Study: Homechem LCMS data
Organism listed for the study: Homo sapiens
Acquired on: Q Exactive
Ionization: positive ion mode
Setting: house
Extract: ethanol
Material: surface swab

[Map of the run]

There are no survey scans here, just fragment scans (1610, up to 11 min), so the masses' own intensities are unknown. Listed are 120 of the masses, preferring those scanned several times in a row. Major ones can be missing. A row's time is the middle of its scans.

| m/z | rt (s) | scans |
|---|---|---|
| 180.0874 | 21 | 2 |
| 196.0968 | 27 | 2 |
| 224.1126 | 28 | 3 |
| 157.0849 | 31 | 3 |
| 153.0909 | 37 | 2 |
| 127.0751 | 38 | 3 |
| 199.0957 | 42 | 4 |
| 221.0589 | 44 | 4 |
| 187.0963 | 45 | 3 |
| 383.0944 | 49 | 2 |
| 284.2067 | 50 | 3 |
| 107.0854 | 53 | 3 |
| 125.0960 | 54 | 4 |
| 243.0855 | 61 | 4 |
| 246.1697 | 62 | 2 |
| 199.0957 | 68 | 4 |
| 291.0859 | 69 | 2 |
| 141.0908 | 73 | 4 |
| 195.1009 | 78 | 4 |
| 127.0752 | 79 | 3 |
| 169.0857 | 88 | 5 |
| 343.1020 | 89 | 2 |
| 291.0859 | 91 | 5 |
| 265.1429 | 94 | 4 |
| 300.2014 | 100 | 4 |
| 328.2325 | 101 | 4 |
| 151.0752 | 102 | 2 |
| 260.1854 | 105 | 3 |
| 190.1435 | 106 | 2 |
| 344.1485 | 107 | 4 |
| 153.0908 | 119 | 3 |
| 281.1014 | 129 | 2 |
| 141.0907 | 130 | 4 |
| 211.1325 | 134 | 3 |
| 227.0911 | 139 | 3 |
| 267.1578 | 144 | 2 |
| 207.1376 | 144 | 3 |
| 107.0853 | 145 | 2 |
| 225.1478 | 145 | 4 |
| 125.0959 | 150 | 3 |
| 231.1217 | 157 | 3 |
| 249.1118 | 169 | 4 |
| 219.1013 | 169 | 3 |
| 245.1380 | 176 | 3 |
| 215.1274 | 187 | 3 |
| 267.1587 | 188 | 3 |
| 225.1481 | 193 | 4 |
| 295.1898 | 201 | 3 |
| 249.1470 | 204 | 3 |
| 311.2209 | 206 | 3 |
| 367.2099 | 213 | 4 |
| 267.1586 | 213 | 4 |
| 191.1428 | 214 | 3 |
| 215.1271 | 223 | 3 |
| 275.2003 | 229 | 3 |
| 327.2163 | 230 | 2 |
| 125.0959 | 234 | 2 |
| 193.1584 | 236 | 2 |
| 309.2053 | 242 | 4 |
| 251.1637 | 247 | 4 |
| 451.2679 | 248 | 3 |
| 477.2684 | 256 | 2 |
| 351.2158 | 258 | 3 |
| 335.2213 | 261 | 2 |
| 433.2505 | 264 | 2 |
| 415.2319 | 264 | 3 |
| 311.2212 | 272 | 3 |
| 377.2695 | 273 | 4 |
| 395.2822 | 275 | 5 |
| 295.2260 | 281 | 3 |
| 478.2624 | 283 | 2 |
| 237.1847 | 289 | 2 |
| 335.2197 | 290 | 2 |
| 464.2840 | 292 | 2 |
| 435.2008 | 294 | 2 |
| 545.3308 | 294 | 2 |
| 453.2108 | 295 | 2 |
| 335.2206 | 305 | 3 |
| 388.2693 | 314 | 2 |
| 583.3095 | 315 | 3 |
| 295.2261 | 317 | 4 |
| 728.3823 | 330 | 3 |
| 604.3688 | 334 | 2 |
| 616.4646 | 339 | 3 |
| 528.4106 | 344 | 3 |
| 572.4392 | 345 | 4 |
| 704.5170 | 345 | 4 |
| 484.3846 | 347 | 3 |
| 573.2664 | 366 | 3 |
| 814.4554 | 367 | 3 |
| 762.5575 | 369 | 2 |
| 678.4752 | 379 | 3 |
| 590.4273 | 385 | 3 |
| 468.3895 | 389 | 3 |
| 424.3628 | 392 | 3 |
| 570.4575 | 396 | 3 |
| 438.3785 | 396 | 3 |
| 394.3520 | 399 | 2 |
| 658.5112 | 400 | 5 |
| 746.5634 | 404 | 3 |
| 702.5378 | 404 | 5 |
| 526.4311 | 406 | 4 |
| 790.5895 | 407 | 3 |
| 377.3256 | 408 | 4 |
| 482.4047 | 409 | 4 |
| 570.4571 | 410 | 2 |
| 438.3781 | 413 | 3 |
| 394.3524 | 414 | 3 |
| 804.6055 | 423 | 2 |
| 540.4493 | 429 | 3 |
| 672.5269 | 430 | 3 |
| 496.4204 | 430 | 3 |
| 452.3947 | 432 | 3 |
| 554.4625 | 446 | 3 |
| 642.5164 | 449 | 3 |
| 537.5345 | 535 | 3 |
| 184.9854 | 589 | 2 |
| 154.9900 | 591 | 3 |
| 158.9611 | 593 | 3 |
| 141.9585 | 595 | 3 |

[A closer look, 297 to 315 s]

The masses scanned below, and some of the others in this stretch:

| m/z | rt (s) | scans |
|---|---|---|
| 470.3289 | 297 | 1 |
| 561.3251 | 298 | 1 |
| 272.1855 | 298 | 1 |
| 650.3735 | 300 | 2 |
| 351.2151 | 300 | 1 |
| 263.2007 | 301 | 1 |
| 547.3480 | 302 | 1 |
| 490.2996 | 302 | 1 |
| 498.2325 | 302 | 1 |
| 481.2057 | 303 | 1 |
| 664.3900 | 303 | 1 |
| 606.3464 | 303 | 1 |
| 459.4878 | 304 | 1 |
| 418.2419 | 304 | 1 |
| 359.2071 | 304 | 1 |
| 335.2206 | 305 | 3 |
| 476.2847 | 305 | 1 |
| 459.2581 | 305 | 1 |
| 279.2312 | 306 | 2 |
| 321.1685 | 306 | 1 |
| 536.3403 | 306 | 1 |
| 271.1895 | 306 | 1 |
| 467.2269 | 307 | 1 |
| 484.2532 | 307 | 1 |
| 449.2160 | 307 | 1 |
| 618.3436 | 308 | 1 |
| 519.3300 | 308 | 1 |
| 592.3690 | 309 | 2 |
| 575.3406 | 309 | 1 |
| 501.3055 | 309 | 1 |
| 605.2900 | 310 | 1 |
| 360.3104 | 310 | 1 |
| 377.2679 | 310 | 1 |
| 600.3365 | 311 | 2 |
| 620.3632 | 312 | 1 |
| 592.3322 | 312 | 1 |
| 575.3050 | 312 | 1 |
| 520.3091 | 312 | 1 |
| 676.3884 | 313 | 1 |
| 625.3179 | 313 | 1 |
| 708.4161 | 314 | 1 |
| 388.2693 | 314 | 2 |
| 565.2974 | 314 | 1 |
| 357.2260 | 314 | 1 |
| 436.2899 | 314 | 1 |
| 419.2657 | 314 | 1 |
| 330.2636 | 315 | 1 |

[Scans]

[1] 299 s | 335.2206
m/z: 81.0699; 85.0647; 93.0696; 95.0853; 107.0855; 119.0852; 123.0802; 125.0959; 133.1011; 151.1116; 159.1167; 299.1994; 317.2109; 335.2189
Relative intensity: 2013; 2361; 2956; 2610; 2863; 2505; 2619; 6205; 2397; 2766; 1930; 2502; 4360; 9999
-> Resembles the [M+H-2H2O]+ spectrum of FA 18:2;O3 (m/z 293.2111); the precursor differs by +C2H2O. Ion formula C20H31O4+. The formula is firmer than the structure.
Peak formulas, by exact mass:
- 335.2189: C20H31O4+ (precursor)
- 317.2109: C20H29O3+
- 299.1994: C20H27O2+
- 159.1167: C12H15+
- 151.1116: C10H15O+
- 133.1011: C10H13+
- 125.0959: C8H13O+
- 123.0802: C8H11O+
- 119.0852: C9H11+
- 107.0855: C8H11+
- 95.0853: C7H11+
- 93.0696: C7H9+
- 81.0699: C6H9+

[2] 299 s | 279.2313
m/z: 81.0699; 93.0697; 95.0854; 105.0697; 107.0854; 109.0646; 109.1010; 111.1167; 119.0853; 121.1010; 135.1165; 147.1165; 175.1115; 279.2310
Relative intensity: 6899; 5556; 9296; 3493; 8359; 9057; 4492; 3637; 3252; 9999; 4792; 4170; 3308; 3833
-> Composition C18H31O2+; not identified further.
Peak formulas, by exact mass:
- 279.2310: C18H31O2+ (precursor)
- 147.1165: C11H15+
- 135.1165: C10H15+
- 121.1010: C9H13+
- 119.0853: C9H11+
- 111.1167: C8H15+
- 109.1010: C8H13+
- 109.0646: C7H9O+
- 107.0854: C8H11+
- 105.0697: C8H9+
- 95.0854: C7H11+
- 93.0697: C7H9+
- 81.0699: C6H9+

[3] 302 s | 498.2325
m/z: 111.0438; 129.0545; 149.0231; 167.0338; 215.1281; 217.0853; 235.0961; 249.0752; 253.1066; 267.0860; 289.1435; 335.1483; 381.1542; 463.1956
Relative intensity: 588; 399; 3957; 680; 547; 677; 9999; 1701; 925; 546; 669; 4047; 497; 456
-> Likely formula C24H32O10 ([M+NH4]+, ion C24H36NO10+).
Peak formulas, by exact mass:
- 463.1956: C24H31O9+
- 381.1542: C19H25O8+
- 335.1483: C18H23O6+
- 289.1435: C17H21O4+
- 267.0860: C13H15O6+
- 253.1066: C13H17O5+
- 249.0752: C13H13O5+
- 235.0961: C13H15O4+
- 217.0853: C13H13O3+
- 215.1281: C11H19O4+
- 167.0338: C8H7O4+
- 149.0231: C8H5O3+
- 111.0438: C6H7O2+

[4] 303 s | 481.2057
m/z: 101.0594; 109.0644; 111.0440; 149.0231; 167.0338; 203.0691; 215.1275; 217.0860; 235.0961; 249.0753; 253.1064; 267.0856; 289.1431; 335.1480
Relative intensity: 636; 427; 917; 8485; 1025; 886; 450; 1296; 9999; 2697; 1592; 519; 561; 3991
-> Elutes with scan 3, and the two masses fit one molecule, C24H32O10, as [M+NH4]+ there and [M+H]+ here. That would make the ion C24H33O10+.
Peak formulas, by exact mass:
- 335.1480: C18H23O6+
- 289.1431: C17H21O4+
- 267.0856: C13H15O6+
- 253.1064: C13H17O5+
- 249.0753: C13H13O5+
- 235.0961: C13H15O4+
- 217.0860: C13H13O3+
- 215.1275: C11H19O4+
- 203.0691: C12H11O3+
- 167.0338: C8H7O4+
- 149.0231: C8H5O3+
- 111.0440: C6H7O2+
- 109.0644: C7H9O+
- 101.0594: C5H9O2+

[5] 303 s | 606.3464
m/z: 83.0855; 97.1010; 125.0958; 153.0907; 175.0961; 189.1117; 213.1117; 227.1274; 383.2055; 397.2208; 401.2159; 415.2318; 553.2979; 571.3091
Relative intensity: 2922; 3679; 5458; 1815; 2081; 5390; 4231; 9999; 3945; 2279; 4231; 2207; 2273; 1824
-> Tentative composition C29H52NO12+.
Peak formulas, by exact mass:
- 571.3091: C29H47O11+
- 553.2979: C29H45O10+
- 415.2318: C21H35O8+
- 401.2159: C20H33O8+
- 397.2208: C21H33O7+
- 383.2055: C20H31O7+
- 227.1274: C12H19O4+
- 213.1117: C11H17O4+
- 189.1117: C9H17O4+
- 175.0961: C8H15O4+
- 153.0907: C9H13O2+
- 125.0958: C8H13O+
- 97.1010: C7H13+
- 83.0855: C6H11+

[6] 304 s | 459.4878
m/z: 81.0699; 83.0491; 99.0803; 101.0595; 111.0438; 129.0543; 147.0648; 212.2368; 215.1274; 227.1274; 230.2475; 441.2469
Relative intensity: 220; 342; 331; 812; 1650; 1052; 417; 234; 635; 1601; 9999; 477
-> Tentative composition C28H63N2O2+. A better scan would help confirm this.
Peak formulas, by exact mass:
- 230.2475: C14H32NO+
- 101.0595: C5H9O2+

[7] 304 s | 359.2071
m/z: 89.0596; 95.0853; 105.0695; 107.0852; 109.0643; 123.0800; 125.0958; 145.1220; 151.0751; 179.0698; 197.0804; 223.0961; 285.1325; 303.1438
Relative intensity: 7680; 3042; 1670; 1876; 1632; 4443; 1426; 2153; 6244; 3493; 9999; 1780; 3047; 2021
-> Likely formula C18H30O7 ([M+H]+, ion C18H31O7+).
Peak formulas, by exact mass:
- 303.1438: C14H23O7+
- 285.1325: C14H21O6+
- 197.0804: C10H13O4+
- 179.0698: C10H11O3+
- 151.0751: C9H11O2+
- 145.1220: C8H17O2+
- 125.0958: C8H13O+
- 123.0800: C8H11O+
- 109.0643: C7H9O+
- 107.0852: C8H11+
- 105.0695: C8H9+
- 95.0853: C7H11+
- 89.0596: C4H9O2+

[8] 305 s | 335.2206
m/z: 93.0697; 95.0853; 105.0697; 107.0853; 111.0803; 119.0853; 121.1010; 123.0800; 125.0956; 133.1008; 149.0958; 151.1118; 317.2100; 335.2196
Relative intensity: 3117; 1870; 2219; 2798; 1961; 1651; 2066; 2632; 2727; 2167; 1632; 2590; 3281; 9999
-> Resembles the [M+H-2H2O]+ spectrum of FA 18:2;O3 (m/z 293.2111); the precursor differs by +C2H2O. Ion formula C20H31O4+. Treat the relationship as a lead only.
Peak formulas, by exact mass:
- 335.2196: C20H31O4+ (precursor)
- 317.2100: C20H29O3+
- 151.1118: C10H15O+
- 149.0958: C10H13O+
- 133.1008: C10H13+
- 125.0956: C8H13O+
- 123.0800: C8H11O+
- 121.1010: C9H13+
- 119.0853: C9H11+
- 111.0803: C7H11O+
- 107.0853: C8H11+
- 105.0697: C8H9+
- 95.0853: C7H11+
- 93.0697: C7H9+

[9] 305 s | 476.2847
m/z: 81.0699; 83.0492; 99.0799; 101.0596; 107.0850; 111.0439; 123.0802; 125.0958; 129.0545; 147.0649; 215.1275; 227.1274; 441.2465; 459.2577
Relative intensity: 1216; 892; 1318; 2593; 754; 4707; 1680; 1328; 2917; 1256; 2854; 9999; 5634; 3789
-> Tentative composition C23H42NO9+. This ion alone may not settle the call.
Peak formulas, by exact mass:
- 459.2577: C23H39O9+
- 441.2465: C23H37O8+
- 227.1274: C12H19O4+
- 215.1275: C11H19O4+
- 147.0649: C6H11O4+
- 129.0545: C6H9O3+
- 125.0958: C8H13O+
- 123.0802: C8H11O+
- 111.0439: C6H7O2+
- 107.0850: C8H11+
- 101.0596: C5H9O2+
- 99.0799: C6H11O+
- 83.0492: C5H7O+
- 81.0699: C6H9+

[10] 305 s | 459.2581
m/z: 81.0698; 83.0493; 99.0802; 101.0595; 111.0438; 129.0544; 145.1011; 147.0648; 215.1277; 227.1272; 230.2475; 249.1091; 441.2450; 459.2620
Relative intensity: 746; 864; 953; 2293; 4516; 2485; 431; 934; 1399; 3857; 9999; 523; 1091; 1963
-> Composition C23H39O9+; not identified further.
Peak formulas, by exact mass:
- 459.2620: C23H39O9+ (precursor)
- 227.1272: C12H19O4+
- 215.1277: C11H19O4+
- 147.0648: C6H11O4+
- 145.1011: C11H13+
- 129.0544: C6H9O3+
- 111.0438: C6H7O2+
- 101.0595: C5H9O2+
- 99.0802: C6H11O+
- 83.0493: C5H7O+
- 81.0698: C6H9+

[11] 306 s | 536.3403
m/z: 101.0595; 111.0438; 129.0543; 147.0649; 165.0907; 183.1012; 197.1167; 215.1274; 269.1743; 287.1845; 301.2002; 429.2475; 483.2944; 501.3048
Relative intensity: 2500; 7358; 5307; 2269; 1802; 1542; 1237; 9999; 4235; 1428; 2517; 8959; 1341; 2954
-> Likely formula C26H46O10 ([M+NH4]+, ion C26H50NO10+).
Peak formulas, by exact mass:
- 501.3048: C26H45O9+
- 483.2944: C26H43O8+
- 301.2002: C16H29O5+
- 287.1845: C15H27O5+
- 269.1743: C15H25O4+
- 215.1274: C11H19O4+
- 197.1167: C11H17O3+
- 183.1012: C10H15O3+
- 165.0907: C10H13O2+
- 147.0649: C6H11O4+
- 129.0543: C6H9O3+
- 111.0438: C6H7O2+
- 101.0595: C5H9O2+

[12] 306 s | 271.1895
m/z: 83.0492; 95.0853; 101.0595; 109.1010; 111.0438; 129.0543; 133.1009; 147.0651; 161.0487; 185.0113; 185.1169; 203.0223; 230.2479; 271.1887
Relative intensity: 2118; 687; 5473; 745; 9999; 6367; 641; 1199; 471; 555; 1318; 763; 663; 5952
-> Composition C15H27O4+; not identified further.
Peak formulas, by exact mass:
- 271.1887: C15H27O4+ (precursor)
- 185.1169: C10H17O3+
- 147.0651: C6H11O4+
- 133.1009: C10H13+
- 129.0543: C6H9O3+
- 111.0438: C6H7O2+
- 109.1010: C8H13+
- 101.0595: C5H9O2+
- 95.0853: C7H11+
- 83.0492: C5H7O+

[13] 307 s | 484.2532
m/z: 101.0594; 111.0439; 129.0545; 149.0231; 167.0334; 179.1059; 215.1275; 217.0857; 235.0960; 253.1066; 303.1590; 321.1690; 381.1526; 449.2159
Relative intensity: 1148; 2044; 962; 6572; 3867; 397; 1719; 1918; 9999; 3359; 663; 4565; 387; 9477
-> Likely formula C24H34O9 ([M+NH4]+, ion C24H38NO9+). Class: Carboxylic acids and derivatives.
Peak formulas, by exact mass:
- 449.2159: C24H33O8+
- 321.1690: C18H25O5+
- 303.1590: C18H23O4+
- 253.1066: C13H17O5+
- 235.0960: C13H15O4+
- 217.0857: C13H13O3+
- 215.1275: C11H19O4+
- 167.0334: C8H7O4+
- 149.0231: C8H5O3+
- 129.0545: C6H9O3+
- 111.0439: C6H7O2+
- 101.0594: C5H9O2+

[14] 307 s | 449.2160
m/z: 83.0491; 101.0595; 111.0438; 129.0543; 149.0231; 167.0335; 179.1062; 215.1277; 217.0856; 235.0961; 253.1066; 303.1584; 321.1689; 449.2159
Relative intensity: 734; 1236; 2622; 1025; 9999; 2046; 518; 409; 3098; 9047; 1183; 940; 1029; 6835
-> Comes out with scan 13, and together they fit one molecule, C24H34O9, as [M+NH4]+ there and [M+H-H2O]+ here. The ion is then C24H33O8+.
Peak formulas, by exact mass:
- 449.2159: C24H33O8+ (precursor)
- 321.1689: C18H25O5+
- 303.1584: C18H23O4+
- 253.1066: C13H17O5+
- 235.0961: C13H15O4+
- 217.0856: C13H13O3+
- 215.1277: C11H19O4+
- 179.1062: C11H15O2+
- 167.0335: C8H7O4+
- 149.0231: C8H5O3+
- 129.0543: C6H9O3+
- 111.0438: C6H7O2+
- 101.0595: C5H9O2+
- 83.0491: C5H7O+

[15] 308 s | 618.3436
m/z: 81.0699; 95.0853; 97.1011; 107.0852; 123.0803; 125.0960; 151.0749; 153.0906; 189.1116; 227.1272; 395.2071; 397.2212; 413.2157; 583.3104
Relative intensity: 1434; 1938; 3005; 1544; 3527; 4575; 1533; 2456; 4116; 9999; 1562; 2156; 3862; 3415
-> Low-mass fragments fit 125.0960 C8H13O+, 123.0803 C8H11O+, 107.0852 C8H11+, 97.1011 C7H13+, 95.0853 C7H11+, 81.0699 C6H9+. Formula: undetermined. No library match.

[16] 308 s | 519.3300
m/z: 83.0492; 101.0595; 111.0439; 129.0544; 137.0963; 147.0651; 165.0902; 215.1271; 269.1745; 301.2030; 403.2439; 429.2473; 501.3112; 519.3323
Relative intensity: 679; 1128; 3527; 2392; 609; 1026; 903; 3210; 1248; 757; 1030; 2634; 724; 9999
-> Tentative composition C30H47O7+.
Possible structures for C30H46O7 [M+H]+ (probability):
- Cucurbitacin F, CC(C)(O)C=CC(=O)C(C)(O)C1C(O)CC2(C)C3CC=C4C(CC(O)C(O)C4(C)C)C3(C)C(=O)CC12C (19%)
- none of these (81%)
Peak formulas, by exact mass:
- 519.3323: C30H47O7+ (precursor)
- 269.1745: C15H25O4+
- 215.1271: C11H19O4+
- 165.0902: C10H13O2+
- 147.0651: C6H11O4+
- 137.0963: C9H13O+
- 129.0544: C6H9O3+
- 111.0439: C6H7O2+
- 101.0595: C5H9O2+
- 83.0492: C5H7O+

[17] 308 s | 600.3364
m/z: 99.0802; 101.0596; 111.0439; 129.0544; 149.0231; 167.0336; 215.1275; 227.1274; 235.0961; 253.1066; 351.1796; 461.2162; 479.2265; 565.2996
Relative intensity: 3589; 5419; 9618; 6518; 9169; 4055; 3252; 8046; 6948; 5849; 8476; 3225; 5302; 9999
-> Likely formula C30H46O11 ([M+NH4]+, ion C30H50NO11+). Class: Benzene and substituted derivatives.
Peak formulas, by exact mass:
- 565.2996: C30H45O10+
- 351.1796: C19H27O6+
- 253.1066: C13H17O5+
- 235.0961: C13H15O4+
- 227.1274: C12H19O4+
- 215.1275: C11H19O4+
- 167.0336: C8H7O4+
- 149.0231: C8H5O3+
- 129.0544: C6H9O3+
- 111.0439: C6H7O2+
- 101.0596: C5H9O2+
- 99.0802: C6H11O+

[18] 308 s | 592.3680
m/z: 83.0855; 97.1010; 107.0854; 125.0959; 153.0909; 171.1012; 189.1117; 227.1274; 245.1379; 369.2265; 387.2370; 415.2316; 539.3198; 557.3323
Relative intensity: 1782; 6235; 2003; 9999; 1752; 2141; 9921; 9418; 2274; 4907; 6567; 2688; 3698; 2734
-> Likely formula C29H50O11 ([M+NH4]+, ion C29H54NO11+).
Peak formulas, by exact mass:
- 557.3323: C29H49O10+
- 539.3198: C29H47O9+
- 415.2316: C21H35O8+
- 387.2370: C20H35O7+
- 369.2265: C20H33O6+
- 245.1379: C12H21O5+
- 227.1274: C12H19O4+
- 189.1117: C9H17O4+
- 171.1012: C9H15O3+
- 153.0909: C9H13O2+
- 125.0959: C8H13O+
- 107.0854: C8H11+
- 97.1010: C7H13+
- 83.0855: C6H11+

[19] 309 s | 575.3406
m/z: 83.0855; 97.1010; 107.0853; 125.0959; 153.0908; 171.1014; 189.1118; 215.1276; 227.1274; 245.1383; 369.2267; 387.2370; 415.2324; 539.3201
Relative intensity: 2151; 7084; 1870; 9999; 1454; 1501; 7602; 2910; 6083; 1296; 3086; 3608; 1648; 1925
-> Elutes with scan 18, and the two masses fit one molecule, C29H50O11, as [M+NH4]+ there and [M+H]+ here. That would make the ion C29H51O11+.
Peak formulas, by exact mass:
- 539.3201: C29H47O9+
- 415.2324: C21H35O8+
- 387.2370: C20H35O7+
- 369.2267: C20H33O6+
- 245.1383: C12H21O5+
- 227.1274: C12H19O4+
- 215.1276: C11H19O4+
- 189.1118: C9H17O4+
- 171.1014: C9H15O3+
- 153.0908: C9H13O2+
- 125.0959: C8H13O+
- 107.0853: C8H11+
- 97.1010: C7H13+
- 83.0855: C6H11+

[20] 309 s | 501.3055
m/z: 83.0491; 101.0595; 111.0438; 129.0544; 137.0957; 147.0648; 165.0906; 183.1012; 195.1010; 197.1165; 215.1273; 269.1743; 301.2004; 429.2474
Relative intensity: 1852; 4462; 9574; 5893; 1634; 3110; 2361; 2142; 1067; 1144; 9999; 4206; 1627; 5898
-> Composition C26H45O9+; not identified further.
Peak formulas, by exact mass:
- 429.2474: C22H37O8+
- 301.2004: C16H29O5+
- 269.1743: C15H25O4+
- 215.1273: C11H19O4+
- 197.1165: C11H17O3+
- 195.1010: C11H15O3+
- 183.1012: C10H15O3+
- 165.0906: C10H13O2+
- 147.0648: C6H11O4+
- 137.0957: C9H13O+
- 129.0544: C6H9O3+
- 111.0438: C6H7O2+
- 101.0595: C5H9O2+
- 83.0491: C5H7O+

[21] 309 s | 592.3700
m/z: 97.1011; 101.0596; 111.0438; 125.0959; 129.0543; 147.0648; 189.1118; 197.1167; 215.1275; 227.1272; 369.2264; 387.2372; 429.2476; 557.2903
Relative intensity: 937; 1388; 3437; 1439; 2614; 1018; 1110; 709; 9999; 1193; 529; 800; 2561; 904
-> Likely formula C29H50O11 ([M+NH4]+, ion C29H54NO11+). A better scan would help confirm this.
Peak formulas, by exact mass:
- 429.2476: C22H37O8+
- 387.2372: C20H35O7+
- 369.2264: C20H33O6+
- 227.1272: C12H19O4+
- 215.1275: C11H19O4+
- 197.1167: C11H17O3+
- 189.1118: C9H17O4+
- 147.0648: C6H11O4+
- 129.0543: C6H9O3+
- 125.0959: C8H13O+
- 111.0438: C6H7O2+
- 101.0596: C5H9O2+
- 97.1011: C7H13+

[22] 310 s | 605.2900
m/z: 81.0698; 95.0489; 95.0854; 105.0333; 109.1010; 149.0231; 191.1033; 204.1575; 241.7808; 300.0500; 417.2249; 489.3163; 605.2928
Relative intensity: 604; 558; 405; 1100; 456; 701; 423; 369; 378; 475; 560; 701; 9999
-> Comes out with scan 17, and together they fit one molecule, C30H46O11, as [M+NH4]+ there and [M+Na]+ here. So this ion is probably C30H46NaO11+.
Peak formulas, by exact mass:
- 605.2928: C30H46NaO11+ (precursor)
- 489.3163: C27H46NaO6+
- 417.2249: C22H34NaO6+
- 191.1033: C10H16NaO2+
- 149.0231: C8H5O3+
- 109.1010: C8H13+
- 105.0333: C7H5O+
- 95.0854: C7H11+
- 95.0489: C6H7O+
- 81.0698: C6H9+

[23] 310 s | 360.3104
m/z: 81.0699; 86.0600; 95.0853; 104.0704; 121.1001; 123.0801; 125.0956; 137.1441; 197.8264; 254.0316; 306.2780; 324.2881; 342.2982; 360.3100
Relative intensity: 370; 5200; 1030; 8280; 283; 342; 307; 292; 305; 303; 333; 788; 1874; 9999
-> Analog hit: 3-hydroxyhexadecanoyl GABA | CCCCCCCCCCCCCC(O)CC(=O)NCCCC(=O)O | [M+H]+ | delta +2.0157 | +H2. So [M+H]+ of C20H41NO4. Treat the relationship as a lead only.
Peak formulas, by exact mass:
- 360.3100: C20H42NO4+ (precursor)
- 324.2881: C20H38NO2+
- 121.1001: C9H13+
- 104.0704: C4H10NO2+
- 95.0853: C7H11+
- 86.0600: C4H8NO+
- 81.0699: C6H9+

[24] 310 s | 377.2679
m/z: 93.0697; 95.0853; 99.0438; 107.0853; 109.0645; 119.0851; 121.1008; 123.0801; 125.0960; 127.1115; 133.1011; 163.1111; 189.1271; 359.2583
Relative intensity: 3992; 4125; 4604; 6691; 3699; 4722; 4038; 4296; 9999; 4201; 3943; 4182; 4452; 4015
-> Tentative composition C23H37O4+. A better scan would help confirm this.
Peak formulas, by exact mass:
- 359.2583: C23H35O3+
- 189.1271: C13H17O+
- 163.1111: C11H15O+
- 133.1011: C10H13+
- 127.1115: C8H15O+
- 125.0960: C8H13O+
- 123.0801: C8H11O+
- 121.1008: C9H13+
- 119.0851: C9H11+
- 109.0645: C7H9O+
- 107.0853: C8H11+
- 99.0438: C5H7O2+
- 95.0853: C7H11+
- 93.0697: C7H9+

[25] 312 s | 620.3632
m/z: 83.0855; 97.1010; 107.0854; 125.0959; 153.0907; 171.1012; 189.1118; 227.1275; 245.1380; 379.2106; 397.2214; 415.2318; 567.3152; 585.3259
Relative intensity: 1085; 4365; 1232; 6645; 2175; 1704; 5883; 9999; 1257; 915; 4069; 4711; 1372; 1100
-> Tentative composition C30H54NO12+.
Peak formulas, by exact mass:
- 585.3259: C30H49O11+
- 567.3152: C30H47O10+
- 415.2318: C21H35O8+
- 397.2214: C21H33O7+
- 245.1380: C12H21O5+
- 227.1275: C12H19O4+
- 189.1118: C9H17O4+
- 171.1012: C9H15O3+
- 153.0907: C9H13O2+
- 125.0959: C8H13O+
- 107.0854: C8H11+
- 97.1010: C7H13+
- 83.0855: C6H11+

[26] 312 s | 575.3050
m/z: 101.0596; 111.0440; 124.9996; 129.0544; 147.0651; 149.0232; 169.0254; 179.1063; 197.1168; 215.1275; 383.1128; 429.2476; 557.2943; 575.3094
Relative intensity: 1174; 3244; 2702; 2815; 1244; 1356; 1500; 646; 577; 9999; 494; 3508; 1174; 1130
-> Likely formula C28H46O12 ([M+H]+, ion C28H47O12+).
Possible structures for C28H46O12 [M+H]+ (probability):
- CC(C)(COC(=O)CCCCC(=O)O)COC(=O)CCCCC(=O)OCC(C)(C)COC(=O)CCCCC(=O)O (in silico) (22%)
- none of these (78%)
Peak formulas, by exact mass:
- 575.3094: C28H47O12+ (precursor)
- 557.2943: C28H45O11+
- 429.2476: C22H37O8+
- 215.1275: C11H19O4+
- 197.1168: C11H17O3+
- 179.1063: C11H15O2+
- 149.0232: C8H5O3+
- 147.0651: C6H11O4+
- 129.0544: C6H9O3+
- 111.0440: C6H7O2+
- 101.0596: C5H9O2+

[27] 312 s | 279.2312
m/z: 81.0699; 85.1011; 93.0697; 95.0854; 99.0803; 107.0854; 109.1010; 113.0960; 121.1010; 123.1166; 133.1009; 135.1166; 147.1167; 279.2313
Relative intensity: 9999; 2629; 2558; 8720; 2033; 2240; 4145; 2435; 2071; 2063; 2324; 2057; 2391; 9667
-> Likely the lipid FA 18:3 (C18H30O2, [M+H]+).
Peak formulas, by exact mass:
- 279.2313: C18H31O2+ (precursor)
- 147.1167: C11H15+
- 135.1166: C10H15+
- 133.1009: C10H13+
- 123.1166: C9H15+
- 121.1010: C9H13+
- 113.0960: C7H13O+
- 109.1010: C8H13+
- 107.0854: C8H11+
- 99.0803: C6H11O+
- 95.0854: C7H11+
- 93.0697: C7H9+
- 85.1011: C6H13+
- 81.0699: C6H9+

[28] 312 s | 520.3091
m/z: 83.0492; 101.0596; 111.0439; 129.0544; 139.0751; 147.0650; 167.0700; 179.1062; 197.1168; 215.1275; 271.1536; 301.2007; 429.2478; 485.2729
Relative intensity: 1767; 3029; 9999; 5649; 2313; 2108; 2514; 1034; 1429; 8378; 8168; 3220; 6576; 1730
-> Likely formula C25H42O10 ([M+NH4]+, ion C25H46NO10+).
Peak formulas, by exact mass:
- 485.2729: C25H41O9+
- 429.2478: C22H37O8+
- 301.2007: C16H29O5+
- 271.1536: C14H23O5+
- 215.1275: C11H19O4+
- 197.1168: C11H17O3+
- 179.1062: C11H15O2+
- 167.0700: C9H11O3+
- 147.0650: C6H11O4+
- 139.0751: C8H11O2+
- 129.0544: C6H9O3+
- 111.0439: C6H7O2+
- 101.0596: C5H9O2+
- 83.0492: C5H7O+

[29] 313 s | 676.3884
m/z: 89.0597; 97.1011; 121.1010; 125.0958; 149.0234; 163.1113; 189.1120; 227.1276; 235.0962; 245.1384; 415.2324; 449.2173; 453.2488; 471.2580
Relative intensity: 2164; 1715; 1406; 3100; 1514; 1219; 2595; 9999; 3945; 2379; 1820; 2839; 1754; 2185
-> Tentative composition C33H58NO13+. This ion alone may not settle the call.
Peak formulas, by exact mass:
- 471.2580: C24H39O9+
- 453.2488: C24H37O8+
- 415.2324: C21H35O8+
- 245.1384: C12H21O5+
- 235.0962: C13H15O4+
- 227.1276: C12H19O4+
- 189.1120: C9H17O4+
- 163.1113: C11H15O+
- 149.0234: C8H5O3+
- 125.0958: C8H13O+
- 121.1010: C9H13+
- 97.1011: C7H13+
- 89.0597: C4H9O2+

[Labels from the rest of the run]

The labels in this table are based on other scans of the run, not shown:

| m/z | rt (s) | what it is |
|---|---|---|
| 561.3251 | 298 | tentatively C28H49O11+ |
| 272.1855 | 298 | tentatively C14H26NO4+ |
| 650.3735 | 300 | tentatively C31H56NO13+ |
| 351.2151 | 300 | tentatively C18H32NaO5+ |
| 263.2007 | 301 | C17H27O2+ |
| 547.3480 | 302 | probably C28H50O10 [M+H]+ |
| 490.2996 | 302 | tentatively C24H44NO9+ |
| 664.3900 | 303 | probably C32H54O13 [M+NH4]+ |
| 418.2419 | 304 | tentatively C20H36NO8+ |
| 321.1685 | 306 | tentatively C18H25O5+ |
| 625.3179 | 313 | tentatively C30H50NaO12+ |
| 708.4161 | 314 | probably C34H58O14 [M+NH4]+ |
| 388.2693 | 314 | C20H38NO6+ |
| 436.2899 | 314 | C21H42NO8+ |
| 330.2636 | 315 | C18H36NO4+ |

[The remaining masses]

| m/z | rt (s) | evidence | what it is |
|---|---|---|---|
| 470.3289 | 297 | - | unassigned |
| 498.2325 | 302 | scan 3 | probably C24H32O10 [M+NH4]+ |
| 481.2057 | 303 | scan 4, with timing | probably [M+H]+ of the molecule that gives 498.2325 (C24H32O10) |
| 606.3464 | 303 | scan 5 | tentatively C29H52NO12+ |
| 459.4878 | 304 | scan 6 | tentatively C28H63N2O2+ |
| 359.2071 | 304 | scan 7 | probably C18H30O7 [M+H]+ |
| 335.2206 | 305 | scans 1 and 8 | C20H31O4+ |
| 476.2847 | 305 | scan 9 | tentatively C23H42NO9+ |
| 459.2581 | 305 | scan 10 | C23H39O9+ |
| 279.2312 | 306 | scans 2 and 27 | likely FA 18:3, C18H30O2 [M+H]+ |
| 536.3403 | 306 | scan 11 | probably C26H46O10 [M+NH4]+ |
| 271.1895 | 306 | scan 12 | C15H27O4+ |
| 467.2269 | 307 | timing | probably [M+H]+ of the molecule that gives 484.2532 (C24H34O9) |
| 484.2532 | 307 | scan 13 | probably C24H34O9 [M+NH4]+ |
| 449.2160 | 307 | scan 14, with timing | probably [M+H-H2O]+ of the molecule that gives 484.2532 (C24H34O9) |
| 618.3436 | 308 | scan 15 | unassigned |
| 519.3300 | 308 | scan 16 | tentatively C30H47O7+ |
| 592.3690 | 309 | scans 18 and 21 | probably C29H50O11 [M+NH4]+ |
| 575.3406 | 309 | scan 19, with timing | probably [M+H]+ of the molecule that gives 592.3690 (C29H50O11) |
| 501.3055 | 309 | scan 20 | C26H45O9+ |
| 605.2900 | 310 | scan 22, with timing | probably [M+Na]+ of the molecule that gives 600.3365 (C30H46O11) |
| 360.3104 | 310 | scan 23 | probably C20H41NO4 [M+H]+ |
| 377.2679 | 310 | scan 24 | tentatively C23H37O4+ |
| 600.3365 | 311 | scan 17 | probably C30H46O11 [M+NH4]+ |
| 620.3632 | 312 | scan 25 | tentatively C30H54NO12+ |
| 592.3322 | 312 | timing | probably [M+NH4]+ of the molecule that gives 575.3050 (C28H46O12) |
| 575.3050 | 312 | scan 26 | probably C28H46O12 [M+H]+ |
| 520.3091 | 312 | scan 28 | probably C25H42O10 [M+NH4]+ |
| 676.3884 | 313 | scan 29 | tentatively C33H58NO13+ |
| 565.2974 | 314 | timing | probably [M+H-H2O]+ of the molecule that gives 600.3365 (C30H46O11) |
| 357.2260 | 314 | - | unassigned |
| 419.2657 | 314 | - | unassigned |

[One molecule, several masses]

- At 302 s, 2 masses probably come from one molecule, C24H32O10: 498.2325 [M+NH4]+ and 481.2057 [M+H]+.
- At 307 s, 3 masses probably come from one molecule, C24H34O9: 484.2532 [M+NH4]+, 467.2269 [M+H]+ and 449.2160 [M+H-H2O]+.
- At 309 s, 2 masses probably come from one molecule, C29H50O11: 592.3690 [M+NH4]+ and 575.3406 [M+H]+.
- At 311 s, 3 masses probably come from one molecule, C30H46O11: 600.3365 [M+NH4]+, 605.2900 [M+Na]+ and 565.2974 [M+H-H2O]+.
- At 312 s, 2 masses probably come from one molecule, C28H46O12: 575.3050 [M+H]+ and 592.3322 [M+NH4]+.